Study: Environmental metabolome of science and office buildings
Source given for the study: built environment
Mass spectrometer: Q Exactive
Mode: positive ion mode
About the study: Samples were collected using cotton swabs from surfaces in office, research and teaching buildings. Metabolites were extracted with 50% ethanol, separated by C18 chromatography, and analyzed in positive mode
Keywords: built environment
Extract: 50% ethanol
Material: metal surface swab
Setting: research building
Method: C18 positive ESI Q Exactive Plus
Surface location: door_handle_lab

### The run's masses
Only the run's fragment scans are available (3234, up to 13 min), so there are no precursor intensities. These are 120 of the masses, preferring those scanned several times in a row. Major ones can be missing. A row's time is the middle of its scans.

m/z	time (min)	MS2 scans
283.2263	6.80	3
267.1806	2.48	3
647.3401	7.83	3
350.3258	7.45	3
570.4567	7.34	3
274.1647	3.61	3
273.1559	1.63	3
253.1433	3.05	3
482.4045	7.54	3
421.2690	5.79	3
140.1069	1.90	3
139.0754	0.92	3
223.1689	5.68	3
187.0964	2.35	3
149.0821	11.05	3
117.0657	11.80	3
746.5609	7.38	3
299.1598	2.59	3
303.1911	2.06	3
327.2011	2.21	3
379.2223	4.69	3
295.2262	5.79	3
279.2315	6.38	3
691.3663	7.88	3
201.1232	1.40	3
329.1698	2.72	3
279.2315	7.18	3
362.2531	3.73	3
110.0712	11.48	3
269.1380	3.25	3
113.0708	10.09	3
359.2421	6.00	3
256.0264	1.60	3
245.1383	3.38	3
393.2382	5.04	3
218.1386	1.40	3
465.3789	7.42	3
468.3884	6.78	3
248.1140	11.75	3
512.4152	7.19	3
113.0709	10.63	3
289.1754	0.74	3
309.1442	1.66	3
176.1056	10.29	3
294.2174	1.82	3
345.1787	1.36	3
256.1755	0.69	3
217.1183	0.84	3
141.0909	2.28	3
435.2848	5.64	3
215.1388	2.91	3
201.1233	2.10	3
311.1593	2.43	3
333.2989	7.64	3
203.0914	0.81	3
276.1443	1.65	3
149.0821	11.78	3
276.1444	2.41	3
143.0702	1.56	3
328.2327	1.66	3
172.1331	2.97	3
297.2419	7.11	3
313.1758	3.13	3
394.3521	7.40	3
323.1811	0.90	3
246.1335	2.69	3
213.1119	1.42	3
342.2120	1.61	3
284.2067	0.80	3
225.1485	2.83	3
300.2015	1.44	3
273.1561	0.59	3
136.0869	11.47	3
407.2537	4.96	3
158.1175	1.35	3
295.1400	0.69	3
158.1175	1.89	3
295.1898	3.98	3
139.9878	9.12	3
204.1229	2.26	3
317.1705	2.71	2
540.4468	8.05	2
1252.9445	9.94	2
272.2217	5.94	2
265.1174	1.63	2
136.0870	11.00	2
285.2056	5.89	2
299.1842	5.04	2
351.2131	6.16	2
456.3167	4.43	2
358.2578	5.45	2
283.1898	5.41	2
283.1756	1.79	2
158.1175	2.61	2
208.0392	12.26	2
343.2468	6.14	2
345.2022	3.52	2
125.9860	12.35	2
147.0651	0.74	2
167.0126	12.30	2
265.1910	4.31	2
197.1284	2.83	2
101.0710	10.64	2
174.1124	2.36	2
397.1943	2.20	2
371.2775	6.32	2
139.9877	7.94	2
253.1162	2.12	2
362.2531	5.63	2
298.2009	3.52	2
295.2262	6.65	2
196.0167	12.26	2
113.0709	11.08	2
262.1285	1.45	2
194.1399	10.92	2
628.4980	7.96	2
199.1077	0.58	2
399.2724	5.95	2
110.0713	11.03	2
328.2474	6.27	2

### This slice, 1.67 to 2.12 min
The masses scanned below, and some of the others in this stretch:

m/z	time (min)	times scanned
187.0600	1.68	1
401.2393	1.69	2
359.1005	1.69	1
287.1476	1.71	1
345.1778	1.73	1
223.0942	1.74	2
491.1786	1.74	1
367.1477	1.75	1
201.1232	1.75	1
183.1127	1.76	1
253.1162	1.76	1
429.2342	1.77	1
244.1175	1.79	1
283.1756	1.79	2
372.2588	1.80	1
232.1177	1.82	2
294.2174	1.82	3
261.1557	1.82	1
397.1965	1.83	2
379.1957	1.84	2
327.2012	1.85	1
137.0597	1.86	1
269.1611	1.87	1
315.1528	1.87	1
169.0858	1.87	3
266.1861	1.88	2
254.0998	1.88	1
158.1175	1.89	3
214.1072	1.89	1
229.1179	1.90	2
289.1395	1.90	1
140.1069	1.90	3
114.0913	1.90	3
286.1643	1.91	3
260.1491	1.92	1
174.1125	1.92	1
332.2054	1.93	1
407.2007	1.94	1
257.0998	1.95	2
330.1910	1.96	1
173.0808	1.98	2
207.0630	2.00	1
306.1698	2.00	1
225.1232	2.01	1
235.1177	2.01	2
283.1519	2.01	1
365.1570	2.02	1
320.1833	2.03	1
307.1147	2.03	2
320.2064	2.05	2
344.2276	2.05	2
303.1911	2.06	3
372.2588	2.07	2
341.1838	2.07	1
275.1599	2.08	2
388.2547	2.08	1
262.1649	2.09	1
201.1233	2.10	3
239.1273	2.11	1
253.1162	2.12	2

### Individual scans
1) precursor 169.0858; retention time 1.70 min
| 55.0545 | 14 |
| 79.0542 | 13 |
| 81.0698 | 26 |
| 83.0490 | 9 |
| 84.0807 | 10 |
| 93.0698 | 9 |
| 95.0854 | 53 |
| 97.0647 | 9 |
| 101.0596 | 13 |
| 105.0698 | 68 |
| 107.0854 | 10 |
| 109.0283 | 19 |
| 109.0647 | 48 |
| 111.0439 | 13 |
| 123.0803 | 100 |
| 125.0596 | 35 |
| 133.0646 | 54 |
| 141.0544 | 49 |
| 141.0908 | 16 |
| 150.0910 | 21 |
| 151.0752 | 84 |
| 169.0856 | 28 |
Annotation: Precursor loses H2O to 151.0752, 2 H2O to 133.0646, CH2O2 to 123.0803, CH2O2 + H2O to 105.0698. Fragments with one fitting formula: 141.0908 C8H13O2+, 141.0544 C7H9O3+, 125.0596 C7H9O2+, 123.0803 C8H11O+, 111.0439 C6H7O2+, 109.0647 C7H9O+, 109.0283 C6H5O2+, 107.0854 C8H11+, 105.0698 C8H9+, 101.0596 C5H9O2+, 97.0647 C6H9O+, 95.0854 C7H11+, 93.0698 C7H9+, 83.0490 C5H7O+, 81.0698 C6H9+, 79.0542 C6H7+, 55.0545 C4H7+.

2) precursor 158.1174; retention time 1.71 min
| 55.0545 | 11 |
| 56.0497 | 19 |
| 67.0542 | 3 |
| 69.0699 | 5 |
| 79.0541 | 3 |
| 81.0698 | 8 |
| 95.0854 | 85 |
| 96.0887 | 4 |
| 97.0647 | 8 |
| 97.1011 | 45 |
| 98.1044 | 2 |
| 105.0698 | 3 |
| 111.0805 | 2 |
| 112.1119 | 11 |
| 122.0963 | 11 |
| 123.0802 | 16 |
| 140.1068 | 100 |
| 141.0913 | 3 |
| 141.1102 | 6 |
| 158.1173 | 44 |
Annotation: Ion formula C8H16NO2+; adduct and structure open.
Assigned peaks: 158.1173 = C8H16NO2+ precursor; 140.1068 = C8H14NO+ loss of H2O; 123.0802 = C8H11O+ loss of H2O + NH3; 122.0963 = C8H12N+ loss of 2 H2O; 112.1119 = C7H14N+ loss of CH2O2; 97.1011 = C7H13+ loss of CH3NO2; 97.0647 = C6H9O+ loss of C2H7NO; 95.0854 = C7H11+ loss of CH5NO2; 81.0698 = C6H9+ loss of C2H7NO2; 69.0699 = C5H9+ loss of C3H7NO2; 56.0497 = C3H6N+; 55.0545 = C4H7+

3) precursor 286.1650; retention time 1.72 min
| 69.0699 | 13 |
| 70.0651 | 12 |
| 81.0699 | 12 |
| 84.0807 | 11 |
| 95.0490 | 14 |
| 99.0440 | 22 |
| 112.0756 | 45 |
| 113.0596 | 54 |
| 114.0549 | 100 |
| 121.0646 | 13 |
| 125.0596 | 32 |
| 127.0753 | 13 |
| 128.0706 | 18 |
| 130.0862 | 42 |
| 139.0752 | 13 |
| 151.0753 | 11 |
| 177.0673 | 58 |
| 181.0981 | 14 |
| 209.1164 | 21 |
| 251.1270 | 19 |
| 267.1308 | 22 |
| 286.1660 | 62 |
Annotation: Ion formula C14H24NO5+; adduct and structure open.
Assigned peaks: 286.1660 = C14H24NO5+ precursor; 251.1270 = C14H19O4+ loss of H2O + NH3; 209.1164 = C12H17O3+ loss of C2H7NO2; 151.0753 = C9H11O2+; 139.0752 = C8H11O2+; 127.0753 = C7H11O2+; 125.0596 = C7H9O2+; 121.0646 = C8H9O+; 113.0596 = C6H9O2+; 99.0440 = C5H7O2+; 95.0490 = C6H7O+; 81.0699 = C6H9+; 69.0699 = C5H9+

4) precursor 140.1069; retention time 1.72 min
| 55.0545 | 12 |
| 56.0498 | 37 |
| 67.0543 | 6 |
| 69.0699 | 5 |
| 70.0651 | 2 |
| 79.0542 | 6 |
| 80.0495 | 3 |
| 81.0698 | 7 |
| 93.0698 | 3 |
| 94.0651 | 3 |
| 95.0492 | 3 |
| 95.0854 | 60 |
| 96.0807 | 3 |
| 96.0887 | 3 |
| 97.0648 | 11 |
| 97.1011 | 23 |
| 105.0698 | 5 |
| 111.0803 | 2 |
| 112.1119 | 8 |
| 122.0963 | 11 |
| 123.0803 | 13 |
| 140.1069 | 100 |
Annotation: Ion formula C8H14NO+; adduct and structure open.
Assigned peaks: 140.1069 = C8H14NO+ precursor; 123.0803 = C8H11O+ loss of NH3; 122.0963 = C8H12N+ loss of H2O; 112.1119 = C7H14N+ loss of CO; 105.0698 = C8H9+ loss of H2O + NH3; 97.1011 = C7H13+ loss of HNCO; 97.0648 = C6H9O+ loss of C2H5N; 96.0807 = C6H10N+ loss of C2H4O; 95.0854 = C7H11+ loss of CH3NO; 95.0492 = C6H7O+ loss of C2H7N; 94.0651 = C6H8N+ loss of C2H6O; 93.0698 = C7H9+ loss of CH5NO; 81.0698 = C6H9+ loss of C2H5NO; 80.0495 = C5H6N+ loss of C3H8O; 79.0542 = C6H7+ loss of C2H7NO; 69.0699 = C5H9+ loss of C3H5NO; 67.0543 = C5H7+ loss of C3H7NO; 56.0498 = C3H6N+ loss of C5H8O; 55.0545 = C4H7+ loss of C4H7NO

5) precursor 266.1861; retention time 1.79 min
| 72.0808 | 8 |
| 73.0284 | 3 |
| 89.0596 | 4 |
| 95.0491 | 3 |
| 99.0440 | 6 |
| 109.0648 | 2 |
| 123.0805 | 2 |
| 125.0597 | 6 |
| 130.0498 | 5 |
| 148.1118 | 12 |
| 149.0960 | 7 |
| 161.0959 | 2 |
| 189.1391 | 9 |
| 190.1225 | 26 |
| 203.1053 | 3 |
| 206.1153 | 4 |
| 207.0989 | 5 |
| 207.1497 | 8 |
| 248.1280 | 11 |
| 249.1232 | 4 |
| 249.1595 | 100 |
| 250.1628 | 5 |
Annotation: C14H24N3O2+; most likely C14H20N2O2 as [M+NH4]+. No structure assigned.
Assigned peaks: 249.1595 = C14H21N2O2+ loss of NH3; 207.1497 = C12H19N2O+ loss of C2H5NO; 190.1225 = C12H16NO+ loss of C2H8N2O; 189.1391 = C12H17N2+ loss of C2H7NO2; 149.0960 = C10H13O+; 148.1118 = C10H14N+; 125.0597 = C7H9O2+; 99.0440 = C5H7O2+; 72.0808 = C4H10N+

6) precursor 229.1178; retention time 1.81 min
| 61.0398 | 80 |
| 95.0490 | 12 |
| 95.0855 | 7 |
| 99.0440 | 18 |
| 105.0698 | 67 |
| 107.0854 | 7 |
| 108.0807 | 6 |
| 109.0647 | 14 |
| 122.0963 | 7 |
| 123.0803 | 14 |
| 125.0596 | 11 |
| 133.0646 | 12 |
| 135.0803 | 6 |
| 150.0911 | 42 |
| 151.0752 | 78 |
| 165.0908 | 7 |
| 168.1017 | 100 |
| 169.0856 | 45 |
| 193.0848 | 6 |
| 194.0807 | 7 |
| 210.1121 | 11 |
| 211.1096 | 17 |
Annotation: Ion formula C10H17N2O4+; adduct and structure open.
Assigned peaks: 194.0807 = C10H12NO3+ loss of H2O + NH3; 169.0856 = C9H13O3+ loss of CH4N2O; 168.1017 = C9H14NO2+ loss of CH3NO2; 151.0752 = C9H11O2+ loss of CH6N2O2; 150.0911 = C9H12NO+ loss of CH5NO3; 135.0803 = C9H11O+ loss of CH6N2O3; 133.0646 = C9H9O+; 125.0596 = C7H9O2+; 123.0803 = C8H11O+; 122.0963 = C8H12N+; 109.0647 = C7H9O+; 108.0807 = C7H10N+; 107.0854 = C8H11+; 105.0698 = C8H9+; 99.0440 = C5H7O2+; 95.0855 = C7H11+; 95.0490 = C6H7O+

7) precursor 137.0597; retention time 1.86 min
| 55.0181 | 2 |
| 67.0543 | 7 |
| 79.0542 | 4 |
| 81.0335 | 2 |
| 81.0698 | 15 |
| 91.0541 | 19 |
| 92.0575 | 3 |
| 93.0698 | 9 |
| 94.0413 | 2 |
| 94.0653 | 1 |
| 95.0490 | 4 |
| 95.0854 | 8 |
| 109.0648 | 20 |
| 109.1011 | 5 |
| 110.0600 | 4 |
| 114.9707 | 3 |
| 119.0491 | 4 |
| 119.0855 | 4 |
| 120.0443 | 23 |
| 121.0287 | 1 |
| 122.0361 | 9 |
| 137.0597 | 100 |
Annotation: C8H9O2+; most likely C8H8O2 as [M+H]+. No structure assigned.
Structure candidates for C8H8O2 [M+H]+, most likely first: 4-ethylcyclohexa-3,5-diene-1,2-dione, CCC1=CC(=O)C(=O)C=C1, p=0.05; 3-ethylcyclohexa-3,5-diene-1,2-dione, CCC1=CC=CC(=O)C1=O, p=0.05; 2,6-Dimethylbenzoquinone, CC1=CC(=O)C=C(C)C1=O, p=0.04; other, p=0.86
Assigned peaks: 137.0597 = C8H9O2+ precursor; 122.0361 = C7H6O2+•; 121.0287 = C7H5O2+ loss of CH4; 119.0491 = C8H7O+ loss of H2O; 109.0648 = C7H9O+ loss of CO; 95.0490 = C6H7O+ loss of C2H2O; 93.0698 = C7H9+ loss of CO2; 91.0541 = C7H7+ loss of CH2O2; 81.0698 = C6H9+ loss of C2O2; 81.0335 = C5H5O+ loss of C3H4O; 79.0542 = C6H7+ loss of C2H2O2; 67.0543 = C5H7+ loss of C3H2O2; 55.0181 = C3H3O+ loss of C5H6O

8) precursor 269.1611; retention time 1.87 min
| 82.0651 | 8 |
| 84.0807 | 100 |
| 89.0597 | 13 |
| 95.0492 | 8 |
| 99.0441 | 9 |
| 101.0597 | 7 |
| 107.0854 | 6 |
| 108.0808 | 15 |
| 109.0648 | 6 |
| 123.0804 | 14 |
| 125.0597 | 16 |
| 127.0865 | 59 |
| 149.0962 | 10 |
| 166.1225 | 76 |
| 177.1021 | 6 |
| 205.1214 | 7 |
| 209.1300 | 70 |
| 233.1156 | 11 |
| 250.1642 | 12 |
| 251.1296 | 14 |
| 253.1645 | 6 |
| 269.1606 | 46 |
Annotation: Fragments with one fitting formula: 166.1225 C10H16NO+, 149.0962 C10H13O+, 127.0865 C6H11N2O+, 123.0804 C8H11O+, 109.0648 C7H9O+, 108.0808 C7H10N+, 107.0854 C8H11+, 95.0492 C6H7O+, 89.0597 C4H9O2+, 84.0807 C5H10N+, 82.0651 C5H8N+. Commonly read as 84.0807 (lysine or pipecolate immonium), though other structures fit.

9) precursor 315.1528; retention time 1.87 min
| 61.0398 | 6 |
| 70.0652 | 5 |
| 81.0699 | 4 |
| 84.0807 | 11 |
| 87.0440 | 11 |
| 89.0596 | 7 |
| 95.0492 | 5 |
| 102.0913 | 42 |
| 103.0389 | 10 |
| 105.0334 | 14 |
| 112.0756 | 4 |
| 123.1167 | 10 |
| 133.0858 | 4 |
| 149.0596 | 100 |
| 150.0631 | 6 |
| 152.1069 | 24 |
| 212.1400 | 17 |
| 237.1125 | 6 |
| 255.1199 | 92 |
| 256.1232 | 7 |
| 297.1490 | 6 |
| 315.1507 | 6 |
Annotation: Fragments with one fitting formula: 152.1069 C9H14NO+, 123.1167 C9H15+, 103.0389 C4H7O3+, 102.0913 C5H12NO+, 89.0596 C4H9O2+, 87.0440 C4H7O2+, 84.0807 C5H10N+.

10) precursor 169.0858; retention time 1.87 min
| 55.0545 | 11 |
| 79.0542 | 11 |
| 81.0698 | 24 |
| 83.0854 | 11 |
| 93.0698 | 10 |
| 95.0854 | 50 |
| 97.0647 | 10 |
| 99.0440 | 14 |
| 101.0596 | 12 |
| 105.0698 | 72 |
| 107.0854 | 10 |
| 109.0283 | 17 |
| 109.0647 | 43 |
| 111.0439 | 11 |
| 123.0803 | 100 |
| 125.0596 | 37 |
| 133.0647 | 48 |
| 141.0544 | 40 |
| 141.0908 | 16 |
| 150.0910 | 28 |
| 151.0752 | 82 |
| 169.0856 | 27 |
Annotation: Ion formula C9H13O3+; adduct and structure open.
Assigned peaks: 169.0856 = C9H13O3+ precursor; 151.0752 = C9H11O2+ loss of H2O; 141.0908 = C8H13O2+ loss of CO; 141.0544 = C7H9O3+ loss of C2H4; 133.0647 = C9H9O+ loss of 2 H2O; 125.0596 = C7H9O2+ loss of C2H4O; 123.0803 = C8H11O+ loss of CH2O2; 111.0439 = C6H7O2+ loss of C3H6O; 109.0647 = C7H9O+ loss of C2H4O2; 109.0283 = C6H5O2+ loss of C3H8O; 107.0854 = C8H11+ loss of CH2O3; 105.0698 = C8H9+ loss of CH2O2 + H2O; 101.0596 = C5H9O2+ loss of C4H4O; 99.0440 = C5H7O2+ loss of C4H6O; 97.0647 = C6H9O+ loss of C3H4O2; 95.0854 = C7H11+ loss of C2H2O3; 93.0698 = C7H9+ loss of C2H4O3; 83.0854 = C6H11+ loss of C3H2O3; 81.0698 = C6H9+ loss of C3H4O3; 79.0542 = C6H7+ loss of C3H6O3; 55.0545 = C4H7+

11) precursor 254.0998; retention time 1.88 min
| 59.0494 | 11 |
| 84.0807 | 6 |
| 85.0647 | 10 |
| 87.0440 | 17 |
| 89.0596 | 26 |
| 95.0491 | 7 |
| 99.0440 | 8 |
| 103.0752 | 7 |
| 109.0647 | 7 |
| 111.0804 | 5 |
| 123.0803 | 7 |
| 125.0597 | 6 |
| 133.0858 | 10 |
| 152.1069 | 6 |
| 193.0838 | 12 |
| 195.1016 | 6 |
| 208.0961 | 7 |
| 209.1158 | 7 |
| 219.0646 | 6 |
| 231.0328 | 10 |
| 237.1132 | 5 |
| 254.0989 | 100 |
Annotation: [M+Na]+ of C10H17NO5, probably Suberyl glycine, O=C(O)CCCCCCC(=O)NCC(=O)O. Likely class: Carboxylic acids and derivatives. Another ion of the same compound would help confirm this.
Assigned peaks: 254.0989 = C10H17NNaO5+ precursor; 193.0838 = C9H14NaO3+ loss of CH3NO2; 152.1069 = C9H14NO+; 133.0858 = C6H13O3+; 125.0597 = C7H9O2+; 123.0803 = C8H11O+; 111.0804 = C7H11O+; 109.0647 = C7H9O+; 103.0752 = C5H11O2+; 99.0440 = C5H7O2+; 95.0491 = C6H7O+; 89.0596 = C4H9O2+; 87.0440 = C4H7O2+; 85.0647 = C5H9O+; 84.0807 = C5H10N+; 59.0494 = C3H7O+

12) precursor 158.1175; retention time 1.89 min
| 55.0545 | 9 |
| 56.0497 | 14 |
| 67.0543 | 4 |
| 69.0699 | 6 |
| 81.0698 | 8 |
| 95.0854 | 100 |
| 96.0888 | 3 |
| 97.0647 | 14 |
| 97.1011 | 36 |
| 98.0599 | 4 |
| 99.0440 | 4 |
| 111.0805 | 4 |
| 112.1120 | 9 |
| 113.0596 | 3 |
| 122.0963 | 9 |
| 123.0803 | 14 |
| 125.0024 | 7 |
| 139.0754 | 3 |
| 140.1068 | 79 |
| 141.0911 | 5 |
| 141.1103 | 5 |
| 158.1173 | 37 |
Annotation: Ion formula C8H16NO2+; adduct and structure open.
Assigned peaks: 158.1173 = C8H16NO2+ precursor; 141.0911 = C8H13O2+ loss of NH3; 140.1068 = C8H14NO+ loss of H2O; 123.0803 = C8H11O+ loss of H2O + NH3; 122.0963 = C8H12N+ loss of 2 H2O; 112.1120 = C7H14N+ loss of CH2O2; 97.1011 = C7H13+ loss of CH3NO2; 97.0647 = C6H9O+ loss of C2H7NO; 95.0854 = C7H11+ loss of CH5NO2; 81.0698 = C6H9+ loss of C2H7NO2; 69.0699 = C5H9+ loss of C3H7NO2; 67.0543 = C5H7+ loss of C3H9NO2; 56.0497 = C3H6N+; 55.0545 = C4H7+

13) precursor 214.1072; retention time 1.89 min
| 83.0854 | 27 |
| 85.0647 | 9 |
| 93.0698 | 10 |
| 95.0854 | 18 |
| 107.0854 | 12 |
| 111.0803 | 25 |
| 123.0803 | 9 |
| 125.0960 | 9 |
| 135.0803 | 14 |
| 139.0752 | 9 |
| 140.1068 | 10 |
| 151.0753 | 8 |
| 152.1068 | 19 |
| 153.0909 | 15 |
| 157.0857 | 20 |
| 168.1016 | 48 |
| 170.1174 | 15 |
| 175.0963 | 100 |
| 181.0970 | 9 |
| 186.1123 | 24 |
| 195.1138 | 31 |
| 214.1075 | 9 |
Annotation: Ion formula C10H16NO4+; adduct and structure open.
Assigned peaks: 214.1075 = C10H16NO4+ precursor; 186.1123 = C9H16NO3+ loss of CO; 175.0963 = C8H15O4+ loss of C2HN; 170.1174 = C9H16NO2+ loss of CO2; 168.1016 = C9H14NO2+ loss of CH2O2; 157.0857 = C8H13O3+ loss of C2H3NO; 153.0909 = C9H13O2+ loss of CH3NO2; 152.1068 = C9H14NO+ loss of CH2O3; 151.0753 = C9H11O2+ loss of CH5NO2; 140.1068 = C8H14NO+ loss of C2H2O3; 139.0752 = C8H11O2+ loss of C2H5NO2; 135.0803 = C9H11O+ loss of CH5NO3; 125.0960 = C8H13O+ loss of C2H3NO3; 123.0803 = C8H11O+ loss of C2H5NO3; 111.0803 = C7H11O+; 107.0854 = C8H11+; 95.0854 = C7H11+; 93.0698 = C7H9+; 85.0647 = C5H9O+; 83.0854 = C6H11+

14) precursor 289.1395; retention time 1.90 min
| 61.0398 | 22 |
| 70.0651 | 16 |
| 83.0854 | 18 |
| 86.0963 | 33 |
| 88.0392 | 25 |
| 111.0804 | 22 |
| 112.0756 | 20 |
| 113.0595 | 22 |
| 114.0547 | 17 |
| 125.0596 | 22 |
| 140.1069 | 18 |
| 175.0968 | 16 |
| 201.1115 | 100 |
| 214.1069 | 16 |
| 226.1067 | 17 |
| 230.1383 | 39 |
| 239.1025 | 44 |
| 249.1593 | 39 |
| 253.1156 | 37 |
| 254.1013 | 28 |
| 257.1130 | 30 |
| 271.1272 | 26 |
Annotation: Ion formula probably C12H21N2O6+.
Assigned peaks: 257.1130 = C11H17N2O5+ loss of CH4O; 254.1013 = C12H16NO5+ loss of H2O + NH3; 239.1025 = C11H15N2O4+; 230.1383 = C11H20NO4+ loss of CHNO2; 226.1067 = C11H16NO4+ loss of CH5NO2; 214.1069 = C10H16NO4+ loss of C2H5NO2; 201.1115 = C10H17O4+ loss of C2H4N2O2; 175.0968 = C8H15O4+; 140.1069 = C8H14NO+; 125.0596 = C7H9O2+; 114.0547 = C5H8NO2+; 113.0595 = C6H9O2+; 112.0756 = C6H10NO+; 111.0804 = C7H11O+; 88.0392 = C3H6NO2+; 86.0963 = C5H12N+; 83.0854 = C6H11+; 70.0651 = C4H8N+

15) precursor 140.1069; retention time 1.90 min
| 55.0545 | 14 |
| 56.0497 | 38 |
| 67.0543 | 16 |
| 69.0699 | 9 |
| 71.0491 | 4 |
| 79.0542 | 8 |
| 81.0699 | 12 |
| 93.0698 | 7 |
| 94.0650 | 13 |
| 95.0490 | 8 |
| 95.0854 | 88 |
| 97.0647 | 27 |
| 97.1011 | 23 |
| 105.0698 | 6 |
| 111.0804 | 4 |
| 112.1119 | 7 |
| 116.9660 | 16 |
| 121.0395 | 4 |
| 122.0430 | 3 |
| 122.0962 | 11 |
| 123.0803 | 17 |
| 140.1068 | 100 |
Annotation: Ion formula C8H14NO+; adduct and structure open.
Assigned peaks: 140.1068 = C8H14NO+ precursor; 123.0803 = C8H11O+ loss of NH3; 122.0962 = C8H12N+ loss of H2O; 112.1119 = C7H14N+ loss of CO; 111.0804 = C7H11O+ loss of CH3N; 105.0698 = C8H9+ loss of H2O + NH3; 97.1011 = C7H13+ loss of HNCO; 97.0647 = C6H9O+ loss of C2H5N; 95.0854 = C7H11+ loss of CH3NO; 95.0490 = C6H7O+ loss of C2H7N; 94.0650 = C6H8N+ loss of C2H6O; 93.0698 = C7H9+ loss of CH5NO; 81.0699 = C6H9+ loss of C2H5NO; 79.0542 = C6H7+ loss of C2H7NO; 71.0491 = C4H7O+ loss of C4H7N; 69.0699 = C5H9+ loss of C3H5NO; 67.0543 = C5H7+ loss of C3H7NO; 56.0497 = C3H6N+ loss of C5H8O; 55.0545 = C4H7+ loss of C4H7NO

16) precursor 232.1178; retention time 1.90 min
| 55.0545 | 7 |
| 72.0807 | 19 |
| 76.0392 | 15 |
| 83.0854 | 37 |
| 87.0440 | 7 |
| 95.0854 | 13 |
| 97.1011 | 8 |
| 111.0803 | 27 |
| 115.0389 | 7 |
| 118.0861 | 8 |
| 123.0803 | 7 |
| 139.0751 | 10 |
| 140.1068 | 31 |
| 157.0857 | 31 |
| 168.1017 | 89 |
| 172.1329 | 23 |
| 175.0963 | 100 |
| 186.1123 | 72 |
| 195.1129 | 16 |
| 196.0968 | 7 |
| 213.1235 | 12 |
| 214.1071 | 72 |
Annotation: Appears at about the same time as scan 11, and the two masses fit one molecule, C10H17NO5, as [M+Na]+ there and [M+H]+ here. [M+H]+ of Suberyl glycine (C10H17NO5); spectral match. O=C(O)CCCCCCC(O)=NCC(=O)O. Compound class: Carboxylic acids and derivatives.
Assigned peaks: 214.1071 = C10H16NO4+ loss of H2O; 196.0968 = C10H14NO3+ loss of 2 H2O; 186.1123 = C9H16NO3+ loss of CH2O2; 175.0963 = C8H15O4+ loss of C2H3NO; 168.1017 = C9H14NO2+ loss of CH2O2 + H2O; 157.0857 = C8H13O3+ loss of C2H5NO2; 140.1068 = C8H14NO+ loss of C2H4O4; 139.0751 = C8H11O2+ loss of C2H7NO3; 123.0803 = C8H11O+; 111.0803 = C7H11O+; 95.0854 = C7H11+; 83.0854 = C6H11+; 76.0392 = C2H6NO2+; 55.0545 = C4H7+

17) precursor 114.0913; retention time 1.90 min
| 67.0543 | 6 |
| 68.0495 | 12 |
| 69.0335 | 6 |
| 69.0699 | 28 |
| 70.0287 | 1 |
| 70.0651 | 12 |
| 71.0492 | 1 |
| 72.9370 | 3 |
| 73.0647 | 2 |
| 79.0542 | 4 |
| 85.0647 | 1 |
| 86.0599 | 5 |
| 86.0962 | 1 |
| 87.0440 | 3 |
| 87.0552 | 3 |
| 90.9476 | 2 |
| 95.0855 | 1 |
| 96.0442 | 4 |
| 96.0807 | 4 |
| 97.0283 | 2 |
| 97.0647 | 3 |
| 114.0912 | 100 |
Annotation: C6H12NO+; most likely C6H11NO as [M+H]+. No structure assigned.
Structure candidates for C6H11NO [M+H]+, most likely first: Caprolactam, OC1=NCCCCC1, p=0.18; other, p=0.82
Assigned peaks: 114.0912 = C6H12NO+ precursor; 97.0647 = C6H9O+ loss of NH3; 96.0807 = C6H10N+ loss of H2O; 86.0962 = C5H12N+ loss of CO; 86.0599 = C4H8NO+ loss of C2H4; 85.0647 = C5H9O+ loss of CH3N; 79.0542 = C6H7+ loss of H2O + NH3; 73.0647 = C4H9O+ loss of C2H3N; 71.0492 = C4H7O+ loss of C2H5N; 70.0651 = C4H8N+ loss of C2H4O; 70.0287 = C3H4NO+ loss of C3H8; 69.0699 = C5H9+ loss of CH3NO; 69.0335 = C4H5O+ loss of C2H7N; 68.0495 = C4H6N+ loss of C2H6O; 67.0543 = C5H7+ loss of CH5NO

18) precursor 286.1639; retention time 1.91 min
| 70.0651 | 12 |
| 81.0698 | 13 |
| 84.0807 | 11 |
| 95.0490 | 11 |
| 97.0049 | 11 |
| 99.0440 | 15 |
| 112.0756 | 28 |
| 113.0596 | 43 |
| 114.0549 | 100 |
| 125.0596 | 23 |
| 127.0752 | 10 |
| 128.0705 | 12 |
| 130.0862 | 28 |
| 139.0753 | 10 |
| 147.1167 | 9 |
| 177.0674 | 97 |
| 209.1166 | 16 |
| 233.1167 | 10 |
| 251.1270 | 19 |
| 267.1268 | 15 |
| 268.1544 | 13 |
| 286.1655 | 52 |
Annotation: Ion formula C14H24NO5+; adduct and structure open.
Assigned peaks: 286.1655 = C14H24NO5+ precursor; 268.1544 = C14H22NO4+ loss of H2O; 251.1270 = C14H19O4+ loss of H2O + NH3; 233.1167 = C14H17O3+ loss of 2 H2O + NH3; 209.1166 = C12H17O3+ loss of C2H7NO2; 147.1167 = C11H15+; 139.0753 = C8H11O2+; 127.0752 = C7H11O2+; 125.0596 = C7H9O2+; 113.0596 = C6H9O2+; 99.0440 = C5H7O2+; 95.0490 = C6H7O+; 81.0698 = C6H9+

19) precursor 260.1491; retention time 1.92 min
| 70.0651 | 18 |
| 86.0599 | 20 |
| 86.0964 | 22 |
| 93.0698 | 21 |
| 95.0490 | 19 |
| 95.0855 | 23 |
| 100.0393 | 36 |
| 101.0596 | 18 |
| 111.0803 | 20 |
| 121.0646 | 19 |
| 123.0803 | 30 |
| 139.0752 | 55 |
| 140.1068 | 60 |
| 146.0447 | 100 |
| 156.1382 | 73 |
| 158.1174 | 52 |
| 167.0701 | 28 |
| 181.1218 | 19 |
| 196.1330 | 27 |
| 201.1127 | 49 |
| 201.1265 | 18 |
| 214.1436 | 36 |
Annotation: C12H22NO5+; most likely C12H21NO5 as [M+H]+. No structure assigned.
Assigned peaks: 214.1436 = C11H20NO3+ loss of CH2O2; 201.1127 = C10H17O4+ loss of C2H5NO; 196.1330 = C11H18NO2+ loss of CH2O2 + H2O; 181.1218 = C11H17O2+ loss of CH5NO3; 167.0701 = C9H11O3+; 158.1174 = C8H16NO2+; 156.1382 = C9H18NO+; 146.0447 = C5H8NO4+; 140.1068 = C8H14NO+; 139.0752 = C8H11O2+; 123.0803 = C8H11O+; 121.0646 = C8H9O+; 111.0803 = C7H11O+; 101.0596 = C5H9O2+; 100.0393 = C4H6NO2+; 95.0855 = C7H11+; 95.0490 = C6H7O+; 93.0698 = C7H9+; 86.0964 = C5H12N+; 86.0599 = C4H8NO+; 70.0651 = C4H8N+

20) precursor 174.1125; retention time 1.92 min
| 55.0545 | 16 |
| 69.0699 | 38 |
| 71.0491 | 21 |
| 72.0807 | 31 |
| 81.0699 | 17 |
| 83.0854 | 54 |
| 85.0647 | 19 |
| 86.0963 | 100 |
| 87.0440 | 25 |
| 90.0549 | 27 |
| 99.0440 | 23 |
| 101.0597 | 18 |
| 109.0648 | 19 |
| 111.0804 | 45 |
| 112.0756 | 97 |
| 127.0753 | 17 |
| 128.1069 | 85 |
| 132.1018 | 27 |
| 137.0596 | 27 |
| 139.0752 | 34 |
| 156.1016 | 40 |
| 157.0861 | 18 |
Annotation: Ion formula C8H16NO3+; adduct and structure open.
Assigned peaks: 157.0861 = C8H13O3+ loss of NH3; 156.1016 = C8H14NO2+ loss of H2O; 139.0752 = C8H11O2+ loss of H2O + NH3; 132.1018 = C6H14NO2+ loss of C2H2O; 128.1069 = C7H14NO+ loss of CH2O2; 127.0753 = C7H11O2+ loss of CH5NO; 112.0756 = C6H10NO+ loss of C2H6O2; 111.0804 = C7H11O+ loss of CH5NO2; 109.0648 = C7H9O+; 101.0597 = C5H9O2+ loss of C3H7NO; 99.0440 = C5H7O2+ loss of C3H9NO; 90.0549 = C3H8NO2+ loss of C5H8O; 87.0440 = C4H7O2+ loss of C4H9NO; 86.0963 = C5H12N+ loss of C3H4O3; 85.0647 = C5H9O+ loss of C3H7NO2; 83.0854 = C6H11+ loss of C2H5NO3; 81.0699 = C6H9+ loss of C2H7NO3; 72.0807 = C4H10N+; 71.0491 = C4H7O+; 69.0699 = C5H9+; 55.0545 = C4H7+

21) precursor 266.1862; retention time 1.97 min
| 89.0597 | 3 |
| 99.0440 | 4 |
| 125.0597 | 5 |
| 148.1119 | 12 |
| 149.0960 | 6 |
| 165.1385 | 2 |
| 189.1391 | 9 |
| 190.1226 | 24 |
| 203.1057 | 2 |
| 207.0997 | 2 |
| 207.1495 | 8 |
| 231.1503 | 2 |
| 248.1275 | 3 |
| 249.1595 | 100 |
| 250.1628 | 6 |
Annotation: C14H24N3O2+; most likely C14H20N2O2 as [M+NH4]+. No structure assigned.
Assigned peaks: 249.1595 = C14H21N2O2+ loss of NH3; 207.1495 = C12H19N2O+ loss of C2H5NO; 190.1226 = C12H16NO+ loss of C2H8N2O; 189.1391 = C12H17N2+ loss of C2H7NO2; 149.0960 = C10H13O+; 148.1119 = C10H14N+; 125.0597 = C7H9O2+; 99.0440 = C5H7O2+

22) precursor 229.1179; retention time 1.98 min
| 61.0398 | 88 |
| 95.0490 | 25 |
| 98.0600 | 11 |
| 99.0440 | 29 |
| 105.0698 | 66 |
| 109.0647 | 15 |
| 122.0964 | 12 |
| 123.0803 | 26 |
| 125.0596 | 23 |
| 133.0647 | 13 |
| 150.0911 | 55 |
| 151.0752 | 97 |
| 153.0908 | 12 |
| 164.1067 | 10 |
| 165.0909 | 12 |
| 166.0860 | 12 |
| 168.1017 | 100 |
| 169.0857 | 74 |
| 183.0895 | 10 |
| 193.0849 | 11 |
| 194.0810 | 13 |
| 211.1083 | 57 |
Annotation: C10H17N2O4+; most likely C10H16N2O4 as [M+H]+. No structure assigned.
Assigned peaks: 211.1083 = C10H15N2O3+ loss of H2O; 194.0810 = C10H12NO3+ loss of H2O + NH3; 183.0895 = C9H13NO3+•; 169.0857 = C9H13O3+ loss of CH4N2O; 168.1017 = C9H14NO2+ loss of CH3NO2; 166.0860 = C9H12NO2+ loss of CH5NO2; 153.0908 = C9H13O2+ loss of CH4N2O2; 151.0752 = C9H11O2+ loss of CH6N2O2; 150.0911 = C9H12NO+ loss of CH5NO3; 133.0647 = C9H9O+; 125.0596 = C7H9O2+; 123.0803 = C8H11O+; 122.0964 = C8H12N+; 109.0647 = C7H9O+; 105.0698 = C8H9+; 99.0440 = C5H7O2+; 98.0600 = C5H8NO+; 95.0490 = C6H7O+

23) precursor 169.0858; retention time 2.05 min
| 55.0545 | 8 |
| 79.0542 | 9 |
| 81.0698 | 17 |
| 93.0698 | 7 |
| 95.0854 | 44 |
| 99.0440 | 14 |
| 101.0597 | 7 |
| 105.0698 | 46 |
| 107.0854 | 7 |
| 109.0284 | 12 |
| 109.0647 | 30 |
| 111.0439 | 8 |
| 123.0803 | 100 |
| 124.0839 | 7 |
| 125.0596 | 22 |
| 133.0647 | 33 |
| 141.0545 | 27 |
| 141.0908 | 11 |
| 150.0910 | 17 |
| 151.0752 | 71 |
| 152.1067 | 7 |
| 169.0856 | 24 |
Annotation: Ion formula C9H13O3+; adduct and structure open.
Assigned peaks: 169.0856 = C9H13O3+ precursor; 151.0752 = C9H11O2+ loss of H2O; 141.0908 = C8H13O2+ loss of CO; 141.0545 = C7H9O3+ loss of C2H4; 133.0647 = C9H9O+ loss of 2 H2O; 125.0596 = C7H9O2+ loss of C2H4O; 123.0803 = C8H11O+ loss of CH2O2; 111.0439 = C6H7O2+ loss of C3H6O; 109.0647 = C7H9O+ loss of C2H4O2; 109.0284 = C6H5O2+ loss of C3H8O; 107.0854 = C8H11+ loss of CH2O3; 105.0698 = C8H9+ loss of CH2O2 + H2O; 101.0597 = C5H9O2+ loss of C4H4O; 99.0440 = C5H7O2+ loss of C4H6O; 95.0854 = C7H11+ loss of C2H2O3; 93.0698 = C7H9+ loss of C2H4O3; 81.0698 = C6H9+ loss of C3H4O3; 79.0542 = C6H7+ loss of C3H6O3; 55.0545 = C4H7+

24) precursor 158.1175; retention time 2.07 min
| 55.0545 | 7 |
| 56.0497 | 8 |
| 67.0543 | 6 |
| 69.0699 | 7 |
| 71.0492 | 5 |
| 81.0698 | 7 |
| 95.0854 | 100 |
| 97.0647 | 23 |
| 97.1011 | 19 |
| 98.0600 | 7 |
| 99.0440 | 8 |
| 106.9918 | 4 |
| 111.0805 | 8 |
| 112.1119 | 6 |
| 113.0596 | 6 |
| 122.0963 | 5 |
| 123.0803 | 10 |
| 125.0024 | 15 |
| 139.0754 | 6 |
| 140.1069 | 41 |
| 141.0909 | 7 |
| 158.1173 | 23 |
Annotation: Ion formula C8H16NO2+; adduct and structure open.
Assigned peaks: 158.1173 = C8H16NO2+ precursor; 141.0909 = C8H13O2+ loss of NH3; 140.1069 = C8H14NO+ loss of H2O; 123.0803 = C8H11O+ loss of H2O + NH3; 122.0963 = C8H12N+ loss of 2 H2O; 113.0596 = C6H9O2+ loss of C2H7N; 112.1119 = C7H14N+ loss of CH2O2; 111.0805 = C7H11O+ loss of CH5NO; 99.0440 = C5H7O2+ loss of C3H9N; 98.0600 = C5H8NO+ loss of C3H8O; 97.1011 = C7H13+ loss of CH3NO2; 97.0647 = C6H9O+ loss of C2H7NO; 95.0854 = C7H11+ loss of CH5NO2; 81.0698 = C6H9+ loss of C2H7NO2; 71.0492 = C4H7O+ loss of C4H9NO; 69.0699 = C5H9+ loss of C3H7NO2; 67.0543 = C5H7+ loss of C3H9NO2; 56.0497 = C3H6N+; 55.0545 = C4H7+

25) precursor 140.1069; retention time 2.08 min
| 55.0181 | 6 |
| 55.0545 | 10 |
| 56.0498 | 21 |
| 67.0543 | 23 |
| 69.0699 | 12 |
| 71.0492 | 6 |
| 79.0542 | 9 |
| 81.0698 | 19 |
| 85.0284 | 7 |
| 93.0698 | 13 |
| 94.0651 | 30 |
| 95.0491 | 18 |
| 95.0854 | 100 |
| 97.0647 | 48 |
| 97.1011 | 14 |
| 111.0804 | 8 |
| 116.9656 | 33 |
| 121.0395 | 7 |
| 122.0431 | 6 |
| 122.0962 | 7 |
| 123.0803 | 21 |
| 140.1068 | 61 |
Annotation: Ion formula C8H14NO+; adduct and structure open.
Assigned peaks: 140.1068 = C8H14NO+ precursor; 123.0803 = C8H11O+ loss of NH3; 122.0962 = C8H12N+ loss of H2O; 111.0804 = C7H11O+ loss of CH3N; 97.1011 = C7H13+ loss of HNCO; 97.0647 = C6H9O+ loss of C2H5N; 95.0854 = C7H11+ loss of CH3NO; 95.0491 = C6H7O+ loss of C2H7N; 94.0651 = C6H8N+ loss of C2H6O; 93.0698 = C7H9+ loss of CH5NO; 81.0698 = C6H9+ loss of C2H5NO; 79.0542 = C6H7+ loss of C2H7NO; 71.0492 = C4H7O+ loss of C4H7N; 69.0699 = C5H9+ loss of C3H5NO; 67.0543 = C5H7+ loss of C3H7NO; 56.0498 = C3H6N+ loss of C5H8O; 55.0545 = C4H7+ loss of C4H7NO; 55.0181 = C3H3O+ loss of C5H11N

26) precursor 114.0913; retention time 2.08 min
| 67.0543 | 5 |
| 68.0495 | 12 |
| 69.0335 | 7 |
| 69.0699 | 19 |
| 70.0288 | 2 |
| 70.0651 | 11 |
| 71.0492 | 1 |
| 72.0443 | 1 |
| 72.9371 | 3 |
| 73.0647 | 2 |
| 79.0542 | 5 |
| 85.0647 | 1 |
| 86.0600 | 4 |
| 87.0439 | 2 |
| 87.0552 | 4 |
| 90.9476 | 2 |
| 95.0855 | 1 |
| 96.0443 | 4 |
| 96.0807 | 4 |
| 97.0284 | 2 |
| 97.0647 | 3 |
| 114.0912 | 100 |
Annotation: C6H12NO+; most likely C6H11NO as [M+H]+. No structure assigned.
Structure candidates for C6H11NO [M+H]+, most likely first: Caprolactam, OC1=NCCCCC1, p=0.37; other, p=0.63
Assigned peaks: 114.0912 = C6H12NO+ precursor; 97.0647 = C6H9O+ loss of NH3; 96.0807 = C6H10N+ loss of H2O; 86.0600 = C4H8NO+ loss of C2H4; 85.0647 = C5H9O+ loss of CH3N; 79.0542 = C6H7+ loss of H2O + NH3; 73.0647 = C4H9O+ loss of C2H3N; 72.0443 = C3H6NO+ loss of C3H6; 71.0492 = C4H7O+ loss of C2H5N; 70.0651 = C4H8N+ loss of C2H4O; 70.0288 = C3H4NO+ loss of C3H8; 69.0699 = C5H9+ loss of CH3NO; 69.0335 = C4H5O+ loss of C2H7N; 68.0495 = C4H6N+ loss of C2H6O; 67.0543 = C5H7+ loss of CH5NO

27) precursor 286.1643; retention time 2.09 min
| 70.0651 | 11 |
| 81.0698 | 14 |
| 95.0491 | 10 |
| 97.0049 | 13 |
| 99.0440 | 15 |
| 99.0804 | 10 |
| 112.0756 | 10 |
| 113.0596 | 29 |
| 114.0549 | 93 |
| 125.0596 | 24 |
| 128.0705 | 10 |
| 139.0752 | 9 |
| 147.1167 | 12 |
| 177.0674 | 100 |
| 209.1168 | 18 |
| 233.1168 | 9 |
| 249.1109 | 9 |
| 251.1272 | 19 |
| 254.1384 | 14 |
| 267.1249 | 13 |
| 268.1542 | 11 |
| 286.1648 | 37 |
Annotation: Ion formula C14H24NO5+; adduct and structure open.
Assigned peaks: 286.1648 = C14H24NO5+ precursor; 268.1542 = C14H22NO4+ loss of H2O; 254.1384 = C13H20NO4+ loss of CH4O; 251.1272 = C14H19O4+ loss of H2O + NH3; 233.1168 = C14H17O3+ loss of 2 H2O + NH3; 209.1168 = C12H17O3+ loss of C2H7NO2; 147.1167 = C11H15+; 139.0752 = C8H11O2+; 125.0596 = C7H9O2+; 113.0596 = C6H9O2+; 99.0804 = C6H11O+; 99.0440 = C5H7O2+; 95.0491 = C6H7O+; 81.0698 = C6H9+

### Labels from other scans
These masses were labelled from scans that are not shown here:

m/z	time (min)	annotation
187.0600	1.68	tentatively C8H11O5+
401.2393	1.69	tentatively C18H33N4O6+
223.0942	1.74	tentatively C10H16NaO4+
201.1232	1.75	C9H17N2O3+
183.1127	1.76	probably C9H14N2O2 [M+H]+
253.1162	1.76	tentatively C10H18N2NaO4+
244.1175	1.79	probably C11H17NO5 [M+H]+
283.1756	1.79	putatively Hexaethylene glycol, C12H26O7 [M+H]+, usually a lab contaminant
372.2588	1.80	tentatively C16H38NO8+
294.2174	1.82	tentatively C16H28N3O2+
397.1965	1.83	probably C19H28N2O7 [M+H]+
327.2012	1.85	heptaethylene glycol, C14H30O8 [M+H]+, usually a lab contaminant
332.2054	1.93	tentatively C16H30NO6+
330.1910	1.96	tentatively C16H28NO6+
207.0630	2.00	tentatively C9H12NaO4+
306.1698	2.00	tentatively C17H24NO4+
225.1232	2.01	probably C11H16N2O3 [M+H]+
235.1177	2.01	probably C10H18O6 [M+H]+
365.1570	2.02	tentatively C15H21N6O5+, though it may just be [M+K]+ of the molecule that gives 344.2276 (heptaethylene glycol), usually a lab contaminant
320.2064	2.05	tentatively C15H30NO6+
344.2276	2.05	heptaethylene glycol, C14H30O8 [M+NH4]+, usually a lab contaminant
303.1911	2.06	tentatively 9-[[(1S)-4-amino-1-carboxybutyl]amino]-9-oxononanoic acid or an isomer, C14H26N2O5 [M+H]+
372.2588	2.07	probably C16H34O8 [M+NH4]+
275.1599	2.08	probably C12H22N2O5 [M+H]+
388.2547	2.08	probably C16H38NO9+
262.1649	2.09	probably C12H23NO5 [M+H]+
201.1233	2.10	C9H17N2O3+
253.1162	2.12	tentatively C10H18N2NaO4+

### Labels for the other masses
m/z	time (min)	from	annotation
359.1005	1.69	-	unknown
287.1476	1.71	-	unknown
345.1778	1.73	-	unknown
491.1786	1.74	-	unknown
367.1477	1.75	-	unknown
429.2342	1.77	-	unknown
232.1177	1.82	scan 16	putatively Suberyl glycine, C10H17NO5 [M+H]+
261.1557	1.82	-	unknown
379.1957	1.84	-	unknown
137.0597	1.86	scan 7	probably C8H8O2 [M+H]+
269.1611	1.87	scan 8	unknown
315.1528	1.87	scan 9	unknown
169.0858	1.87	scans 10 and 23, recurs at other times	C9H13O3+ (perhaps background, or a peak's tail)
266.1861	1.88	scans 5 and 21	probably C14H20N2O2 [M+NH4]+
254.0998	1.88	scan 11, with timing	probably [M+Na]+ of the molecule that gives 232.1177 (putatively Suberyl glycine)
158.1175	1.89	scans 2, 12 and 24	C8H16NO2+
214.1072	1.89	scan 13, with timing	probably [M+H-H2O]+ of the molecule that gives 232.1177 (putatively Suberyl glycine)
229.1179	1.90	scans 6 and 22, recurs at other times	probably C10H16N2O4 [M+H]+ (perhaps background, or a peak's tail)
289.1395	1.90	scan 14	tentatively C12H21N2O6+
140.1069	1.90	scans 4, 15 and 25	C8H14NO+
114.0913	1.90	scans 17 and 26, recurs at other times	probably C6H11NO [M+H]+ (perhaps background, or a peak's tail)
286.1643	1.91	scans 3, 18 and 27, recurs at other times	C14H24NO5+ (perhaps background, or a peak's tail)
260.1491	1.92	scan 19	probably C12H21NO5 [M+H]+
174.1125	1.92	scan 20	C8H16NO3+
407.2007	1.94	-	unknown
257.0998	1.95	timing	probably [M+Na]+ of the molecule that gives 235.1177 (C10H18O6)
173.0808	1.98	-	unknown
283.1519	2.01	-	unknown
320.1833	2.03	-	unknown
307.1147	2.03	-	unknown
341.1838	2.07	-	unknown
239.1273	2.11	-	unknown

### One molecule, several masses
- At 1.82 min, 3 masses probably come from one molecule, putatively Suberyl glycine (C10H17NO5): 232.1177 [M+H]+, 254.0998 [M+Na]+ and 214.1072 [M+H-H2O]+.
- At 2.01 min, 2 masses probably come from one molecule, C10H18O6: 235.1177 [M+H]+ and 257.0998 [M+Na]+.